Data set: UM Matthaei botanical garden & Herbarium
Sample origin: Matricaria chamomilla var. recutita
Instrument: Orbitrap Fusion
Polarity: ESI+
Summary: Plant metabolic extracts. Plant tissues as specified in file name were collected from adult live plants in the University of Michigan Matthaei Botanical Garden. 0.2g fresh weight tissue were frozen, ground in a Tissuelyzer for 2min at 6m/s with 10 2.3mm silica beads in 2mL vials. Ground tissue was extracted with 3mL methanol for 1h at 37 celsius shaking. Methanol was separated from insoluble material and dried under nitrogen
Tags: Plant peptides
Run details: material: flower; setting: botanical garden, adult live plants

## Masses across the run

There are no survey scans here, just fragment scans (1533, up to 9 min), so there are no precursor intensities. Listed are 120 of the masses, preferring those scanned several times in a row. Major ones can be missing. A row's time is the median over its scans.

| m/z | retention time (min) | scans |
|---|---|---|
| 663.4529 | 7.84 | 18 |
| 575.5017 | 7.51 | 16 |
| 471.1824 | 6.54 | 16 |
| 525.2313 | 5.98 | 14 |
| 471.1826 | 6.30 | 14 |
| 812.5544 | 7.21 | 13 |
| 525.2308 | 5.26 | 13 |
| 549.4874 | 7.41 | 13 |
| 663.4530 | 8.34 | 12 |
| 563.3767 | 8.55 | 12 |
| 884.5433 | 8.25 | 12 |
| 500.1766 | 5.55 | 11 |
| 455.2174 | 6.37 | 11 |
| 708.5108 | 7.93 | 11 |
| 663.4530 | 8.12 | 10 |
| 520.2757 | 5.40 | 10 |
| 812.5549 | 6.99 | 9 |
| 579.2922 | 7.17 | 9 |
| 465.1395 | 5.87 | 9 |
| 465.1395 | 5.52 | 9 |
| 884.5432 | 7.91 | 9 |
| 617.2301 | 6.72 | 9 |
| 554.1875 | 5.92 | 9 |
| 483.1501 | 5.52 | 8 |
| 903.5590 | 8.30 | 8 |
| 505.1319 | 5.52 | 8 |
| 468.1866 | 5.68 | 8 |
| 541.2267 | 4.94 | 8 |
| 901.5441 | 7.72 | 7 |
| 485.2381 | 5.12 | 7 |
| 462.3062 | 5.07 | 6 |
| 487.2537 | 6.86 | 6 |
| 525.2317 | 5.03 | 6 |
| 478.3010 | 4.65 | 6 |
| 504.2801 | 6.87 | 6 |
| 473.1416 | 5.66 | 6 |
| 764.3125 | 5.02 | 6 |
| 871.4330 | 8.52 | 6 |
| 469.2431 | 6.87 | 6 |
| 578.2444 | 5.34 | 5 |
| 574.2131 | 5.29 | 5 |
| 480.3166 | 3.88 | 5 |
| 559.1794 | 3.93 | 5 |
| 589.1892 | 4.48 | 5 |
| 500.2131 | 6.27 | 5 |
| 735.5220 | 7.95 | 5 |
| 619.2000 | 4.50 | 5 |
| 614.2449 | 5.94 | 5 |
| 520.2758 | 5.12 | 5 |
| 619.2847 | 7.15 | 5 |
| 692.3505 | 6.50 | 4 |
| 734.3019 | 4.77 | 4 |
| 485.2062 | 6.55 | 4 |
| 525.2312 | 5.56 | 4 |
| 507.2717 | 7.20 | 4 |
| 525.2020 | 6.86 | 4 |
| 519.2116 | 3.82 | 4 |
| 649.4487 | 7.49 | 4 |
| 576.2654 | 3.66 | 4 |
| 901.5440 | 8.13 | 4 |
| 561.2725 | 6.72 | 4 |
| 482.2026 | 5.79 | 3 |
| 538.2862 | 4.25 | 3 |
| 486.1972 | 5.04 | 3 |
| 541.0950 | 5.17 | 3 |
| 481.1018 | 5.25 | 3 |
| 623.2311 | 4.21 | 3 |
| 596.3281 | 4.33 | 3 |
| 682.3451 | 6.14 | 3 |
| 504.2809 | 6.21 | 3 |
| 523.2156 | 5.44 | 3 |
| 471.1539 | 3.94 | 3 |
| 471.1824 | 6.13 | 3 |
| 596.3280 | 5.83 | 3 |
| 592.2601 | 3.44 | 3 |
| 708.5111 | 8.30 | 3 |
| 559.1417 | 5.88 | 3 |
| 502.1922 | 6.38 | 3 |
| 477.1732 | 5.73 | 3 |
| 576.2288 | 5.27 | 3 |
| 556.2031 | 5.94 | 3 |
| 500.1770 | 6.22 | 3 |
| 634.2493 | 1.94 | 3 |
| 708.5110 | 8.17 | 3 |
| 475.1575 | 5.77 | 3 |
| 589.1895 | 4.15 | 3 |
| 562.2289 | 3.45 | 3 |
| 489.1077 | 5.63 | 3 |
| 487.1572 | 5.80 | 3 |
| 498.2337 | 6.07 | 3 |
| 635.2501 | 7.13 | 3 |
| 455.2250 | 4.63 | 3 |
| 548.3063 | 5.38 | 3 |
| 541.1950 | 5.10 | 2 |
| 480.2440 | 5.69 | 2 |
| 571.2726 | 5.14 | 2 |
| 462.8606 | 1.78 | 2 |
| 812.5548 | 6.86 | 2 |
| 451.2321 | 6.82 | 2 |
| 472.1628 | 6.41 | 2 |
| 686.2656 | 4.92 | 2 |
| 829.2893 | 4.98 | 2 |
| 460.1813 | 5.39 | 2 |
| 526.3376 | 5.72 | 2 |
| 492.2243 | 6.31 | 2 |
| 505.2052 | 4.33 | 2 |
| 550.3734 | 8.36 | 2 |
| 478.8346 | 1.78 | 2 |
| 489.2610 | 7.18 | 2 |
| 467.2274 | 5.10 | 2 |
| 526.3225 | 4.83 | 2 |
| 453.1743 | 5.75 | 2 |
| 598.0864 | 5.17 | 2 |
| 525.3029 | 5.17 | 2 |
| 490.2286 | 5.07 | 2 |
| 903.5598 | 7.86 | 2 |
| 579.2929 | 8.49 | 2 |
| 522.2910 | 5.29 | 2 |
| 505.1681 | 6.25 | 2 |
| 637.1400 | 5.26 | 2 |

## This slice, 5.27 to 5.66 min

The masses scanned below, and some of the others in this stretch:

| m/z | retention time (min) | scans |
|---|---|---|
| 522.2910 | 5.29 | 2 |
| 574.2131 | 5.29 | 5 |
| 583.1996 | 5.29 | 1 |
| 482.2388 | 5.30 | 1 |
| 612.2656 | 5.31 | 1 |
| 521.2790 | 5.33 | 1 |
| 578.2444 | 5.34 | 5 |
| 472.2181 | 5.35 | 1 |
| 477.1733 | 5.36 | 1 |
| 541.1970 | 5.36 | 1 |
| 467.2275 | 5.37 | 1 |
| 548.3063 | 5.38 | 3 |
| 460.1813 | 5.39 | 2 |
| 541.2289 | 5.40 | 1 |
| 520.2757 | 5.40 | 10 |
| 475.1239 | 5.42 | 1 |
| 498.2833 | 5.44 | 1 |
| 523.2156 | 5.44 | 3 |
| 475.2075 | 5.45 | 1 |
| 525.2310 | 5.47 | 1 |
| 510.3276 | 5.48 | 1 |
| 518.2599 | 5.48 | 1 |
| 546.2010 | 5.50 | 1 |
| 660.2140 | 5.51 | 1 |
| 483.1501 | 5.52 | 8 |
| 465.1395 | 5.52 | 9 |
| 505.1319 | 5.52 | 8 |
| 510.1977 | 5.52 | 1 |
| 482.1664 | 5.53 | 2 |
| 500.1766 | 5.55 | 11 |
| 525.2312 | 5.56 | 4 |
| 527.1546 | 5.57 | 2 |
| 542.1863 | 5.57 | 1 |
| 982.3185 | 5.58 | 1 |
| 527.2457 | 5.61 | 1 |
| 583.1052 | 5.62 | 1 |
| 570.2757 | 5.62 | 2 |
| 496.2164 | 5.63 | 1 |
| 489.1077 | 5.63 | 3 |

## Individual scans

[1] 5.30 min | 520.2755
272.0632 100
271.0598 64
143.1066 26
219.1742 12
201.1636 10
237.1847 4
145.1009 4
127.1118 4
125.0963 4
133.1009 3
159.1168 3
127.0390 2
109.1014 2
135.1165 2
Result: Ion C24H42NO11+, likely [M+NH4]+ of C24H38O11; structure open.
Peak formulas, by exact mass: 271.0598 = C15H11O5+; 237.1847 = C15H25O2+; 219.1742 = C15H23O+; 201.1636 = C15H21+; 143.1066 = C8H15O2+

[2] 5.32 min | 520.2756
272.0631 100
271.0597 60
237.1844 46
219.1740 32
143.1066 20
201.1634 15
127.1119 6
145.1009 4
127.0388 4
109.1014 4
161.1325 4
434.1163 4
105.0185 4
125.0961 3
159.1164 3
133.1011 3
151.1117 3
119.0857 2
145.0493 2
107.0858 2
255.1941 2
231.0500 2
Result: Ion C24H42NO11+, likely [M+NH4]+ of C24H38O11; structure open.
Peak formulas, by exact mass: 271.0597 = C15H11O5+; 237.1844 = C15H25O2+; 219.1740 = C15H23O+; 201.1634 = C15H21+; 145.1009 = C11H13+; 143.1066 = C8H15O2+; 127.1119 = C8H15O+; 127.0388 = C6H7O3+

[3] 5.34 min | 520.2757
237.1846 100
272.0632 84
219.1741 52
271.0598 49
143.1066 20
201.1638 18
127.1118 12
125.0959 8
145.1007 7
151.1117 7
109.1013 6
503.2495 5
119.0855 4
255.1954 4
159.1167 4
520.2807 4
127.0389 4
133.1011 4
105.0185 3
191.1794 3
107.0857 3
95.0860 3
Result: Ion C24H42NO11+, likely [M+NH4]+ of C24H38O11; structure open.
Peak formulas, by exact mass: 520.2807 = precursor; 503.2495 = C24H39O11+ (NH3 lost); 271.0598 = C15H11O5+; 237.1846 = C15H25O2+; 219.1741 = C15H23O+; 201.1638 = C15H21+; 151.1117 = C10H15O+; 145.1007 = C11H13+; 143.1066 = C8H15O2+; 127.1118 = C8H15O+; 125.0959 = C8H13O+; 119.0855 = C9H11+; 109.1013 = C8H13+

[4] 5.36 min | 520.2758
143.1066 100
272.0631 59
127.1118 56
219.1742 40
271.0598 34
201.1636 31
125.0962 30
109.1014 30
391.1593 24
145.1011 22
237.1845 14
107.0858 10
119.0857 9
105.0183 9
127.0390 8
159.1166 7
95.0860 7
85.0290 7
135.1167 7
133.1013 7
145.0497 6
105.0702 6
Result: Ion C24H42NO11+, likely [M+NH4]+ of C24H38O11; structure open.
Peak formulas, by exact mass: 391.1593 = C17H27O10+ (C7H15NO lost); 271.0598 = C15H11O5+; 237.1845 = C15H25O2+; 219.1742 = C15H23O+; 201.1636 = C15H21+; 159.1166 = C12H15+; 145.1011 = C11H13+; 145.0497 = C6H9O4+; 143.1066 = C8H15O2+; 135.1167 = C10H15+; 133.1013 = C10H13+; 127.1118 = C8H15O+; 127.0390 = C6H7O3+; 125.0962 = C8H13O+; 119.0857 = C9H11+; 109.1014 = C8H13+; 107.0858 = C8H11+; 105.0702 = C8H9+; 105.0183 = C3H5O4+; 95.0860 = C7H11+; 85.0290 = C4H5O2+

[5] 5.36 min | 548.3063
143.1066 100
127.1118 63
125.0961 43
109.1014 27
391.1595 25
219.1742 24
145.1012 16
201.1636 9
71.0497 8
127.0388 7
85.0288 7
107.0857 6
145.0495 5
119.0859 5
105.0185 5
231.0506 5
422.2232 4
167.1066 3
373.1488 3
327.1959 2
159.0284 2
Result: Ion C26H46NO11+, likely [M+NH4]+ of C26H42O11; structure open.
Peak formulas, by exact mass: 391.1595 = C17H27O10+ (C9H19NO lost); 231.0506 = C9H11O7+; 219.1742 = C15H23O+; 201.1636 = C15H21+; 145.1012 = C11H13+; 145.0495 = C6H9O4+; 143.1066 = C8H15O2+; 127.1118 = C8H15O+; 127.0388 = C6H7O3+; 125.0961 = C8H13O+; 119.0859 = C9H11+; 109.1014 = C8H13+; 107.0857 = C8H11+; 105.0185 = C3H5O4+; 85.0288 = C4H5O2+; 71.0497 = C4H7O+

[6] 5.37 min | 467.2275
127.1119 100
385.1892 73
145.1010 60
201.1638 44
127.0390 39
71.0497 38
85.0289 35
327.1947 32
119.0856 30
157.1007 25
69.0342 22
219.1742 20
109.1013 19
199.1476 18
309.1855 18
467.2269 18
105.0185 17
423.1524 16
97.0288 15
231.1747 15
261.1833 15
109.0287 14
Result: Best ion formula, uncertain: C24H35O9+.
Peak formulas, by exact mass: 467.2269 = precursor; 327.1947 = C21H27O3+ (C3H8O6 lost); 309.1855 = C21H25O2+; 231.1747 = C16H23O+; 219.1742 = C15H23O+; 201.1638 = C15H21+; 199.1476 = C15H19+; 157.1007 = C12H13+; 145.1010 = C11H13+; 127.1119 = C8H15O+; 127.0390 = C6H7O3+; 119.0856 = C9H11+; 109.1013 = C8H13+; 109.0287 = C6H5O2+; 105.0185 = C3H5O4+; 97.0288 = C5H5O2+; 85.0289 = C4H5O2+; 71.0497 = C4H7O+; 69.0342 = C4H5O+

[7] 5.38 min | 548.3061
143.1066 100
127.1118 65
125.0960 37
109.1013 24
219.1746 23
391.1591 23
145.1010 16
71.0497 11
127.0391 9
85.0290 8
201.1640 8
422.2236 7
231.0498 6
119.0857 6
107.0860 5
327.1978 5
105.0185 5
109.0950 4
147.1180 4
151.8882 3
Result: Ion C26H46NO11+, likely [M+NH4]+ of C26H42O11; structure open.
Peak formulas, by exact mass: 391.1591 = C17H27O10+ (C9H19NO lost); 231.0498 = C9H11O7+; 219.1746 = C15H23O+; 201.1640 = C15H21+; 145.1010 = C11H13+; 143.1066 = C8H15O2+; 127.1118 = C8H15O+; 127.0391 = C6H7O3+; 125.0960 = C8H13O+; 119.0857 = C9H11+; 109.1013 = C8H13+; 107.0860 = C8H11+; 105.0185 = C3H5O4+; 85.0290 = C4H5O2+; 71.0497 = C4H7O+

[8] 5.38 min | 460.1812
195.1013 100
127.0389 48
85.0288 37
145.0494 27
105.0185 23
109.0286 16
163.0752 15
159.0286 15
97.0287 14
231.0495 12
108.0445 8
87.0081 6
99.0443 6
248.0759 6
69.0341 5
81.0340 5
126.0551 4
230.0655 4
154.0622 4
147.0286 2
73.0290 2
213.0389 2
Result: Ion C20H30NO11+, likely [M+NH4]+ of C20H26O11; structure open.
Possible structures for C20H26O11 [M+NH4]+ (probability): C=CCc1cc(OC)c(OC2OC(COC(=O)CC(=O)O)C(O)C(O)C2O)c(OC)c1 (in silico) (11%); none of these (89%)
Peak formulas, by exact mass: 248.0759 = C9H14NO7+; 231.0495 = C9H11O7+; 195.1013 = C11H15O3+; 163.0752 = C10H11O2+; 159.0286 = C6H7O5+; 145.0494 = C6H9O4+; 127.0389 = C6H7O3+; 109.0286 = C6H5O2+; 105.0185 = C3H5O4+; 99.0443 = C5H7O2+; 97.0287 = C5H5O2+; 87.0081 = C3H3O3+; 85.0288 = C4H5O2+; 81.0340 = C5H5O+; 69.0341 = C4H5O+

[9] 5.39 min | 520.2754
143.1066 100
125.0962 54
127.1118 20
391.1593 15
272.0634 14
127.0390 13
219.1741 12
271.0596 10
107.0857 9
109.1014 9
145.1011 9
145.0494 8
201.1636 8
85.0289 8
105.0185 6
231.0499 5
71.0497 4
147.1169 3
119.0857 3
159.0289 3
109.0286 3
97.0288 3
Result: Ion C24H42NO11+, likely [M+NH4]+ of C24H38O11; structure open.
Peak formulas, by exact mass: 391.1593 = C17H27O10+ (C7H15NO lost); 271.0596 = C15H11O5+; 231.0499 = C9H11O7+; 219.1741 = C15H23O+; 201.1636 = C15H21+; 145.1011 = C11H13+; 145.0494 = C6H9O4+; 143.1066 = C8H15O2+; 127.1118 = C8H15O+; 127.0390 = C6H7O3+; 125.0962 = C8H13O+; 109.1014 = C8H13+; 107.0857 = C8H11+; 105.0185 = C3H5O4+; 85.0289 = C4H5O2+; 71.0497 = C4H7O+

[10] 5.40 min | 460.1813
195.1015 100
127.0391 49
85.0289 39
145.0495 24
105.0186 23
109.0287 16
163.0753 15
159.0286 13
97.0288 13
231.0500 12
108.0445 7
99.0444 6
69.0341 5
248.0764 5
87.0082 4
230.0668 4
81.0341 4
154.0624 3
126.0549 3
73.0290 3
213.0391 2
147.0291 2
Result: Ion C20H30NO11+, likely [M+NH4]+ of C20H26O11; structure open.
Possible structures for C20H26O11 [M+NH4]+ (probability): C=CCc1cc(OC)c(OC2OC(COC(=O)CC(=O)O)C(O)C(O)C2O)c(OC)c1 (in silico) (11%); none of these (89%)
Peak formulas, by exact mass: 248.0764 = C9H14NO7+; 231.0500 = C9H11O7+; 230.0668 = C9H12NO6+; 195.1015 = C11H15O3+; 163.0753 = C10H11O2+; 159.0286 = C6H7O5+; 145.0495 = C6H9O4+; 127.0391 = C6H7O3+; 109.0287 = C6H5O2+; 105.0186 = C3H5O4+; 99.0444 = C5H7O2+; 97.0288 = C5H5O2+; 87.0082 = C3H3O3+; 85.0289 = C4H5O2+; 69.0341 = C4H5O+

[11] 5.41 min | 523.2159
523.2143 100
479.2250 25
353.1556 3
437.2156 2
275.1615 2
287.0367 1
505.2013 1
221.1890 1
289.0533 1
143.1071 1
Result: Ion C24H36NaO11+, likely [M+Na]+ of C24H36O11; structure open.
Peak formulas, by exact mass: 523.2143 = precursor; 479.2250 = C23H36NaO9+ (CO2 lost); 437.2156 = C21H34NaO8+ (C3H2O3 lost); 353.1556 = C16H26NaO7+ (C8H10O4 lost); 287.0367 = C9H12NaO9+; 275.1615 = C15H24NaO3+

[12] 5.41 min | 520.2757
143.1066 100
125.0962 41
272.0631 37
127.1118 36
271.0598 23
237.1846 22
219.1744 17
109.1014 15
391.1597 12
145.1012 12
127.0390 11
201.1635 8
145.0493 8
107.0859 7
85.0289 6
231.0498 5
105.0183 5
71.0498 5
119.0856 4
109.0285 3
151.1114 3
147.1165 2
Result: Ion C24H42NO11+, likely [M+NH4]+ of C24H38O11; structure open.
Peak formulas, by exact mass: 391.1597 = C17H27O10+ (C7H15NO lost); 271.0598 = C15H11O5+; 237.1846 = C15H25O2+; 231.0498 = C9H11O7+; 219.1744 = C15H23O+; 201.1635 = C15H21+; 145.1012 = C11H13+; 145.0493 = C6H9O4+; 143.1066 = C8H15O2+; 127.1118 = C8H15O+; 127.0390 = C6H7O3+; 125.0962 = C8H13O+; 119.0856 = C9H11+; 109.1014 = C8H13+; 107.0859 = C8H11+; 105.0183 = C3H5O4+; 85.0289 = C4H5O2+; 71.0498 = C4H7O+

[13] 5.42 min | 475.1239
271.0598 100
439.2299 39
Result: Best ion formula, uncertain: C23H23O11+.
Possible structures (probability): Acetylgenistin, CC(=O)OCC1OC(Oc2cc(O)c3c(=O)c(-c4ccc(O)cc4)coc3c2)C(O)C(O)C1O as [M+H]+ (8%); Pelargonidin 3-(6''-acetylglucoside), CC(=O)OCC1OC(Oc2cc3c(O)cc(O)cc3[o+]c2-c2ccc(O)cc2)C(O)C(O)C1O as [M]+ (4%); Apigenin 7-(2''-acetylglucoside), CC(=O)OC1C(Oc2cc(O)c3c(=O)cc(-c4ccc(O)cc4)oc3c2)OC(CO)C(O)C1O as [M+H]+ (3%); none of these (85%)
Peak formulas, by exact mass: 271.0598 = C15H11O5+

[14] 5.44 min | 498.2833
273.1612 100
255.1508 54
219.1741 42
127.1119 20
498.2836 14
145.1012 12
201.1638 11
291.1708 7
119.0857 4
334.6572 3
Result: Best ion formula, uncertain: C22H42NO11+. The selected precursor is its M+2 isotope peak.

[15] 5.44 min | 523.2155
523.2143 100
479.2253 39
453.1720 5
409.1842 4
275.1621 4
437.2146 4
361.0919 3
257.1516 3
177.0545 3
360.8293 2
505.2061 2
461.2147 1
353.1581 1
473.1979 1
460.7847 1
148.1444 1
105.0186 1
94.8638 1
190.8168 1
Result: Ion C24H36NaO11+, likely [M+Na]+ of C24H36O11; structure open.
Peak formulas, by exact mass: 523.2143 = precursor; 505.2061 = C24H34NaO10+ (H2O lost); 479.2253 = C23H36NaO9+ (CO2 lost); 453.1720 = C20H30NaO10+ (C4H6O lost); 437.2146 = C21H34NaO8+ (C3H2O3 lost); 275.1621 = C15H24NaO3+; 257.1516 = C15H22NaO2+; 177.0545 = C10H9O3+

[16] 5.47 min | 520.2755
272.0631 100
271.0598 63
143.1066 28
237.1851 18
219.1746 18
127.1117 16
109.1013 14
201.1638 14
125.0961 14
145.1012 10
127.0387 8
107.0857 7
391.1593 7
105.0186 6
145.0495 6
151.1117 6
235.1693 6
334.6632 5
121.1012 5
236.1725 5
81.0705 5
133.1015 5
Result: Ion C24H42NO11+, likely [M+NH4]+ of C24H38O11; structure open.
Peak formulas, by exact mass: 391.1593 = C17H27O10+ (C7H15NO lost); 271.0598 = C15H11O5+; 237.1851 = C15H25O2+; 235.1693 = C15H23O2+; 219.1746 = C15H23O+; 201.1638 = C15H21+; 151.1117 = C10H15O+; 145.1012 = C11H13+; 145.0495 = C6H9O4+; 143.1066 = C8H15O2+; 133.1015 = C10H13+; 127.1117 = C8H15O+; 127.0387 = C6H7O3+; 125.0961 = C8H13O+; 121.1012 = C9H13+; 109.1013 = C8H13+; 107.0857 = C8H11+; 105.0186 = C3H5O4+; 81.0705 = C6H9+

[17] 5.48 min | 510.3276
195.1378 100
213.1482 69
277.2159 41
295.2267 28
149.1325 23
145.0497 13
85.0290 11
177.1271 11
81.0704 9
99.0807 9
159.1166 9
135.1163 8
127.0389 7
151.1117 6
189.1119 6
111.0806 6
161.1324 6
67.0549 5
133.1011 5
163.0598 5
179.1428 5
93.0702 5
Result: Ion C24H48NO10+, likely [M+NH4]+ of C24H44O10; structure open. Class: Fatty Acyls.
Peak formulas, by exact mass: 277.2159 = C18H29O2+; 213.1482 = C12H21O3+; 195.1378 = C12H19O2+; 189.1119 = C9H17O4+; 179.1428 = C12H19O+; 177.1271 = C12H17O+; 163.0598 = C6H11O5+; 161.1324 = C12H17+; 159.1166 = C12H15+; 151.1117 = C10H15O+; 149.1325 = C11H17+; 145.0497 = C6H9O4+; 135.1163 = C10H15+; 133.1011 = C10H13+; 127.0389 = C6H7O3+; 111.0806 = C7H11O+; 99.0807 = C6H11O+; 93.0702 = C7H9+; 85.0290 = C4H5O2+; 81.0704 = C6H9+; 67.0549 = C5H7+

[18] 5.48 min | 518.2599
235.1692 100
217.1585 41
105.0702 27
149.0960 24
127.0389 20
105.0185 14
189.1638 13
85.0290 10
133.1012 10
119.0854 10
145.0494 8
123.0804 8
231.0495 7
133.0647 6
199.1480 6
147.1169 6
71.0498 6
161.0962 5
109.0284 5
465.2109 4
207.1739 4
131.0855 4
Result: Elutes with scan 11, and the two masses fit one molecule, C24H36O11, as [M+Na]+ there and [M+NH4]+ here. That would make the ion C24H40NO11+.
Peak formulas, by exact mass: 465.2109 = C24H33O9+ (2 H2O + NH3 lost); 235.1692 = C15H23O2+; 231.0495 = C9H11O7+; 217.1585 = C15H21O+; 207.1739 = C14H23O+; 199.1480 = C15H19+; 189.1638 = C14H21+; 161.0962 = C11H13O+; 149.0960 = C10H13O+; 147.1169 = C11H15+; 145.0494 = C6H9O4+; 133.1012 = C10H13+; 133.0647 = C9H9O+; 131.0855 = C10H11+; 127.0389 = C6H7O3+; 123.0804 = C8H11O+; 119.0854 = C9H11+; 109.0284 = C6H5O2+; 105.0702 = C8H9+; 105.0185 = C3H5O4+; 85.0290 = C4H5O2+; 71.0498 = C4H7O+

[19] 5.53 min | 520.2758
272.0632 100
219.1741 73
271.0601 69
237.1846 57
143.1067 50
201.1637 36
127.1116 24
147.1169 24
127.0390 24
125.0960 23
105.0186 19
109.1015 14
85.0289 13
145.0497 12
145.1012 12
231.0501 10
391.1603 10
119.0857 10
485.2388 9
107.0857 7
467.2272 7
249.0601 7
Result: Ion C24H42NO11+, likely [M+NH4]+ of C24H38O11; structure open.
Peak formulas, by exact mass: 485.2388 = C24H37O10+ (H2O + NH3 lost); 467.2272 = C24H35O9+ (2 H2O + NH3 lost); 391.1603 = C17H27O10+ (C7H15NO lost); 271.0601 = C15H11O5+; 249.0601 = C9H13O8+; 237.1846 = C15H25O2+; 231.0501 = C9H11O7+; 219.1741 = C15H23O+; 201.1637 = C15H21+; 147.1169 = C11H15+; 145.1012 = C11H13+; 145.0497 = C6H9O4+; 143.1067 = C8H15O2+; 127.1116 = C8H15O+; 127.0390 = C6H7O3+; 125.0960 = C8H13O+; 119.0857 = C9H11+; 109.1015 = C8H13+; 107.0857 = C8H11+; 105.0186 = C3H5O4+; 85.0289 = C4H5O2+

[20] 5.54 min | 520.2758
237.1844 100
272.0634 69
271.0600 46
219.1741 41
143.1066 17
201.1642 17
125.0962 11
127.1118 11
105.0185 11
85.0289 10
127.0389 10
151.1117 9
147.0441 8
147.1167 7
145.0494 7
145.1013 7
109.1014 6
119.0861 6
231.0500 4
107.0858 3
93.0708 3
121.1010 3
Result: Ion C24H42NO11+, likely [M+NH4]+ of C24H38O11; structure open.
Peak formulas, by exact mass: 271.0600 = C15H11O5+; 237.1844 = C15H25O2+; 231.0500 = C9H11O7+; 219.1741 = C15H23O+; 201.1642 = C15H21+; 151.1117 = C10H15O+; 147.1167 = C11H15+; 147.0441 = C9H7O2+; 145.1013 = C11H13+; 145.0494 = C6H9O4+; 143.1066 = C8H15O2+; 127.1118 = C8H15O+; 127.0389 = C6H7O3+; 125.0962 = C8H13O+; 119.0861 = C9H11+; 109.1014 = C8H13+; 105.0185 = C3H5O4+; 85.0289 = C4H5O2+

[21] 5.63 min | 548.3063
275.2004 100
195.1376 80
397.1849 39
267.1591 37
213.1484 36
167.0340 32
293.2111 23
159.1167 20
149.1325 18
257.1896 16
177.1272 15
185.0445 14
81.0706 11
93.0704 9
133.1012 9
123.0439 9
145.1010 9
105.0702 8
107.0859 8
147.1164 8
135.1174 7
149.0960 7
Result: Ion C26H46NO11+, likely [M+NH4]+ of C26H42O11; structure open.
Peak formulas, by exact mass: 293.2111 = C18H29O3+; 275.2004 = C18H27O2+; 267.1591 = C15H23O4+; 257.1896 = C18H25O+; 213.1484 = C12H21O3+; 195.1376 = C12H19O2+; 185.0445 = C8H9O5+; 177.1272 = C12H17O+; 167.0340 = C8H7O4+; 159.1167 = C12H15+; 149.1325 = C11H17+; 149.0960 = C10H13O+; 147.1164 = C11H15+; 145.1010 = C11H13+; 135.1174 = C10H15+; 133.1012 = C10H13+; 123.0439 = C7H7O2+; 107.0859 = C8H11+; 105.0702 = C8H9+; 93.0704 = C7H9+; 81.0706 = C6H9+

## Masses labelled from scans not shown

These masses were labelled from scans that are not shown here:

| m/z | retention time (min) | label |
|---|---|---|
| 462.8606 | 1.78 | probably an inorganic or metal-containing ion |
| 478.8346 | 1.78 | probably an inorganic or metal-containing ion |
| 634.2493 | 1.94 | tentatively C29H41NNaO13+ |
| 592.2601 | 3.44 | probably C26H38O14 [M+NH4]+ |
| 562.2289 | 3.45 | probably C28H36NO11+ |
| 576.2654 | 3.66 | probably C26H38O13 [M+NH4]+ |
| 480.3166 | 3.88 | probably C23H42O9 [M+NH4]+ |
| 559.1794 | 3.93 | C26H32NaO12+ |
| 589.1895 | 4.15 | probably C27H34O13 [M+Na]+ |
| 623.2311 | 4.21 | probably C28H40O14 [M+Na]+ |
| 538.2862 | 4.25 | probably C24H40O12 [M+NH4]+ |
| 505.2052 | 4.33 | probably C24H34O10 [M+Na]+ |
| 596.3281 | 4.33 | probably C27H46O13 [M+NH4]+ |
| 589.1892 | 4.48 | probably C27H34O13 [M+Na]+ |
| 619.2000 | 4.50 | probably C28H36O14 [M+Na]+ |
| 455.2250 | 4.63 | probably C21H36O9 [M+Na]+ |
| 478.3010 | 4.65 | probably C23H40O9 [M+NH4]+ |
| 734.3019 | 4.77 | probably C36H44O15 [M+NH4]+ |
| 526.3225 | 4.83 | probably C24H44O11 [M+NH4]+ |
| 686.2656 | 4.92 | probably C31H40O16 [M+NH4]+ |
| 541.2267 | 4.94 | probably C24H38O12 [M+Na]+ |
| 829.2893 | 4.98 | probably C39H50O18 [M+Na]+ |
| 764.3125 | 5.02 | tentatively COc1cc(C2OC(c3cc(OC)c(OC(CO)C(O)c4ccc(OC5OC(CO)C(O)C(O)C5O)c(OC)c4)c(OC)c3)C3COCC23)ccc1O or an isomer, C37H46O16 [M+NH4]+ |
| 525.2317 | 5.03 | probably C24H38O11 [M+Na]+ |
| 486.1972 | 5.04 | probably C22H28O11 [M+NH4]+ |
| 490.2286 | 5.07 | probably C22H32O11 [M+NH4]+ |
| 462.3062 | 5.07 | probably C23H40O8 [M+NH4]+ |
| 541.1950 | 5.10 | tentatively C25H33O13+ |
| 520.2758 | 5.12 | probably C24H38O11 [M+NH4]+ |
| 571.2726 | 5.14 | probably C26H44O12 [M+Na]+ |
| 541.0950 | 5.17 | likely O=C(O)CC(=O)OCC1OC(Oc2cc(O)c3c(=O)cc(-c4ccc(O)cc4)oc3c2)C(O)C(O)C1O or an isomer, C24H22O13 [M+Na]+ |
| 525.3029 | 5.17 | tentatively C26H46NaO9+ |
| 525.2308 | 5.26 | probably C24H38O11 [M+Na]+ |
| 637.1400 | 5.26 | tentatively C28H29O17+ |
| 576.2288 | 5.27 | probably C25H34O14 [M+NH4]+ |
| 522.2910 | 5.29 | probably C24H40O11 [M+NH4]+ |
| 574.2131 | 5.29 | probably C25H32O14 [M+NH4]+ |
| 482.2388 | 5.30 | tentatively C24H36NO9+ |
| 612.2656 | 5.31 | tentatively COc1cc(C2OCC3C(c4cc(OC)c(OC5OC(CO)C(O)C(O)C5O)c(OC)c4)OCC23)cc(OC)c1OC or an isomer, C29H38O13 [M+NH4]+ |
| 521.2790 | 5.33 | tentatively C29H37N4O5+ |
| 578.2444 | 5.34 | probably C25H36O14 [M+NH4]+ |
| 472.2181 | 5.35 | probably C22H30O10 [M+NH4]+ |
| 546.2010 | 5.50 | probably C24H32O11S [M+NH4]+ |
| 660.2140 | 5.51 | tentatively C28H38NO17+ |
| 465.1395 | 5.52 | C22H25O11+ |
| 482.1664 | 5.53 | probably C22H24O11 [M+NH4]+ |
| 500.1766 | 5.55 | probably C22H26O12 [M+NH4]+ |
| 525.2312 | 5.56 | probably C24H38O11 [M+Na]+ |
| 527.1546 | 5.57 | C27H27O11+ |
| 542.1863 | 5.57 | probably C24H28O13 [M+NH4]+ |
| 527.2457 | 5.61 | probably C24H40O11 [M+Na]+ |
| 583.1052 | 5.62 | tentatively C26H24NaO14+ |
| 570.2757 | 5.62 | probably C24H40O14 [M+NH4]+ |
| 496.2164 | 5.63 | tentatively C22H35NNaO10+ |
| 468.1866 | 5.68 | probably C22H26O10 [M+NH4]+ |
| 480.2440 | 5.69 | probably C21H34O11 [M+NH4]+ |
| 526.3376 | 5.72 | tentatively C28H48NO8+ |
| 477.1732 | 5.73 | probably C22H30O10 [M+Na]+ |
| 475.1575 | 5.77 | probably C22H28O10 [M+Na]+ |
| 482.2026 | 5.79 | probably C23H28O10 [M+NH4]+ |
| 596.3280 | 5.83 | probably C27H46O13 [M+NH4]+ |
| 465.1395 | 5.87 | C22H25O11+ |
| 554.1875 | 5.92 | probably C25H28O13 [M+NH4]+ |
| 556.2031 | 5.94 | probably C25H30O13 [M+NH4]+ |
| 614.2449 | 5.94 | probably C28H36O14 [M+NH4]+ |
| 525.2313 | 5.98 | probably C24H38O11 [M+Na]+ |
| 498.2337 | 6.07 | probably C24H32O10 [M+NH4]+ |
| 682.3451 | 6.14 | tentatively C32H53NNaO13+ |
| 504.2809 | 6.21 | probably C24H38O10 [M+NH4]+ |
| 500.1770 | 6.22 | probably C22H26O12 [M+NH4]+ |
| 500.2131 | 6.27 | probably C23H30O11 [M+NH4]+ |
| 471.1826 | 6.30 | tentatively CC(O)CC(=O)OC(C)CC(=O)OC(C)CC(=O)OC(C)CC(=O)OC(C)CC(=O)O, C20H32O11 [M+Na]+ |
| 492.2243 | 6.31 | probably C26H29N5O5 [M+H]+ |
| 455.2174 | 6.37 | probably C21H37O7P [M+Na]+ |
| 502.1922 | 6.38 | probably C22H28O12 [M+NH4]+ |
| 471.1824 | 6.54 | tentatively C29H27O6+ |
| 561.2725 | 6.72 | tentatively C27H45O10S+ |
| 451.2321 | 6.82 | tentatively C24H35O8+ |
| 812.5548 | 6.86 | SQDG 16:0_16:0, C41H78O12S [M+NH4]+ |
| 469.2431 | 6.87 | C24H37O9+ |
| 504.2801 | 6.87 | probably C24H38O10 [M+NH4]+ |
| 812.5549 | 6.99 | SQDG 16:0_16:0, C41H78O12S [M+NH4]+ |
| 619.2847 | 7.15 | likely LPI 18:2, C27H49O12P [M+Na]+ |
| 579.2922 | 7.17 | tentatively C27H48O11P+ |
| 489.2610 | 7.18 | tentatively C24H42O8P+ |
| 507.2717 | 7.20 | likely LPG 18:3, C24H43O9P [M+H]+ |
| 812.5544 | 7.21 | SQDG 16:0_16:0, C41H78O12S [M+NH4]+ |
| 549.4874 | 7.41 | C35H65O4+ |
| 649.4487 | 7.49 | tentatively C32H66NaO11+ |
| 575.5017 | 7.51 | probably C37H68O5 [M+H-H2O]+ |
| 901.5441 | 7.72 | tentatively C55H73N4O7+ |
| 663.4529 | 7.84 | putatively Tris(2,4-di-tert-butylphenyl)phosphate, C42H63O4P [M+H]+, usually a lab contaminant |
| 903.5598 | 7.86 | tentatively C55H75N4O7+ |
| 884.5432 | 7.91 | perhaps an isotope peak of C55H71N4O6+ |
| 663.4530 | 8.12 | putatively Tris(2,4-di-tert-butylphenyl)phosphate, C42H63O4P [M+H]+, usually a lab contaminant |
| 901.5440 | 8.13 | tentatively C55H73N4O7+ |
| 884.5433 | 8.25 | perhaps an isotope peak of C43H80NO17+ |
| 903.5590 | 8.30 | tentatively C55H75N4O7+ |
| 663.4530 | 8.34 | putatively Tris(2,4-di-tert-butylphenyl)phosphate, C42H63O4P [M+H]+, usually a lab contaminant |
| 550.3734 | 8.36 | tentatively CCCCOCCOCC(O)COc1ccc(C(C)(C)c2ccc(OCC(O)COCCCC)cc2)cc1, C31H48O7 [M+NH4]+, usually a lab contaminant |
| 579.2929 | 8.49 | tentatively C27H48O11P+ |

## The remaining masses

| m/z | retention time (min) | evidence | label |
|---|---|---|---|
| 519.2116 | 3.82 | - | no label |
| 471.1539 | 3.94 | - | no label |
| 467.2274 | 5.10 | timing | probably [M+H-2H2O]+ of the molecule that gives 520.2758 (C24H38O11) |
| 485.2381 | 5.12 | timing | probably [M+H-H2O]+ of the molecule that gives 520.2758 (C24H38O11) |
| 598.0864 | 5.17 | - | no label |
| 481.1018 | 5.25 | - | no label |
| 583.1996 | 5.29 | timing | probably [M+Na]+ of the molecule that gives 578.2444 (C25H36O14) |
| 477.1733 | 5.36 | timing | probably [M+Na]+ of the molecule that gives 472.2181 (C22H30O10) |
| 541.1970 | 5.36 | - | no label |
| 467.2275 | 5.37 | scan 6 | tentatively C24H35O9+ |
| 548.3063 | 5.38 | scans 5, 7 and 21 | probably C26H42O11 [M+NH4]+ |
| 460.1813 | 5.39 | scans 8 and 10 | probably C20H26O11 [M+NH4]+ |
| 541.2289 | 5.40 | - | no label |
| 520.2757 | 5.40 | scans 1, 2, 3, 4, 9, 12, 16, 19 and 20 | probably C24H38O11 [M+NH4]+ |
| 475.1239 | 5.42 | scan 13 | tentatively C23H23O11+ |
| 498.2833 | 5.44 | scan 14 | perhaps an isotope peak of C22H42NO11+ |
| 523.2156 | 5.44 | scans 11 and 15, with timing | probably [M+Na]+ of the molecule that gives 518.2599 (C24H36O11) |
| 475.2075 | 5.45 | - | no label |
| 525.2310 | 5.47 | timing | probably [M+Na]+ of the molecule that gives 520.2757 (C24H38O11) |
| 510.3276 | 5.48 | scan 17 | probably C24H44O10 [M+NH4]+ |
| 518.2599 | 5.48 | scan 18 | probably C24H36O11 [M+NH4]+ |
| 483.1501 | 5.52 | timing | probably [M+H]+ of the molecule that gives 500.1766 (C22H26O12) |
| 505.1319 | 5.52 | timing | probably [M+Na]+ of the molecule that gives 500.1766 (C22H26O12) |
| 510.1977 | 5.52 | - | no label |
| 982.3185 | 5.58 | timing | probably [2M+NH4]+ of the molecule that gives 500.1766 (C22H26O12) |
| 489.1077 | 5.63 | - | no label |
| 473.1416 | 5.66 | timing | probably [M+Na]+ of the molecule that gives 468.1866 (C22H26O10) |
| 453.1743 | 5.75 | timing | probably [M+H]+ of the molecule that gives 475.1575 (C22H28O10) |
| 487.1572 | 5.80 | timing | probably [M+Na]+ of the molecule that gives 482.2026 (C23H28O10) |
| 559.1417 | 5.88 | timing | probably [M+Na]+ of the molecule that gives 554.1875 (C25H28O13) |
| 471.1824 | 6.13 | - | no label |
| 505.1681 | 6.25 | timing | probably [M+Na]+ of the molecule that gives 500.2131 (C23H30O11) |
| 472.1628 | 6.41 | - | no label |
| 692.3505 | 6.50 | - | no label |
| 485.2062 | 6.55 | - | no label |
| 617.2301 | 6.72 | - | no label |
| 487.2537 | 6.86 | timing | probably [M+H]+ of the molecule that gives 504.2801 (C24H38O10) |
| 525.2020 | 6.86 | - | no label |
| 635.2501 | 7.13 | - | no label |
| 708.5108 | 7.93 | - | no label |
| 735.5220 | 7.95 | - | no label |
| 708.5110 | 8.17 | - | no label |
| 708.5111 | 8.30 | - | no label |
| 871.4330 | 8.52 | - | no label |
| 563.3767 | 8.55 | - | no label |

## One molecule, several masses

- At 5.12 min, 3 masses probably come from one molecule, C24H38O11: 520.2758 [M+NH4]+, 485.2381 [M+H-H2O]+ and 467.2274 [M+H-2H2O]+.
- At 5.34 min, 2 masses probably come from one molecule, C25H36O14: 578.2444 [M+NH4]+ and 583.1996 [M+Na]+.
- At 5.35 min, 2 masses probably come from one molecule, C22H30O10: 472.2181 [M+NH4]+ and 477.1733 [M+Na]+.
- At 5.40 min, 2 masses probably come from one molecule, C24H38O11: 520.2757 [M+NH4]+ and 525.2310 [M+Na]+.
- At 5.48 min, 2 masses probably come from one molecule, C24H36O11: 518.2599 [M+NH4]+ and 523.2156 [M+Na]+.
- At 5.55 min, 4 masses probably come from one molecule, C22H26O12: 500.1766 [M+NH4]+, 483.1501 [M+H]+, 505.1319 [M+Na]+ and 982.3185 [2M+NH4]+.
- At 5.68 min, 2 masses probably come from one molecule, C22H26O10: 468.1866 [M+NH4]+ and 473.1416 [M+Na]+.
- At 5.77 min, 2 masses probably come from one molecule, C22H28O10: 475.1575 [M+Na]+ and 453.1743 [M+H]+.
- At 5.79 min, 2 masses probably come from one molecule, C23H28O10: 482.2026 [M+NH4]+ and 487.1572 [M+Na]+.
- At 5.92 min, 2 masses probably come from one molecule, C25H28O13: 554.1875 [M+NH4]+ and 559.1417 [M+Na]+.
- At 6.27 min, 2 masses probably come from one molecule, C23H30O11: 500.2131 [M+NH4]+ and 505.1681 [M+Na]+.
- At 6.87 min, 2 masses probably come from one molecule, C24H38O10: 504.2801 [M+NH4]+ and 487.2537 [M+H]+.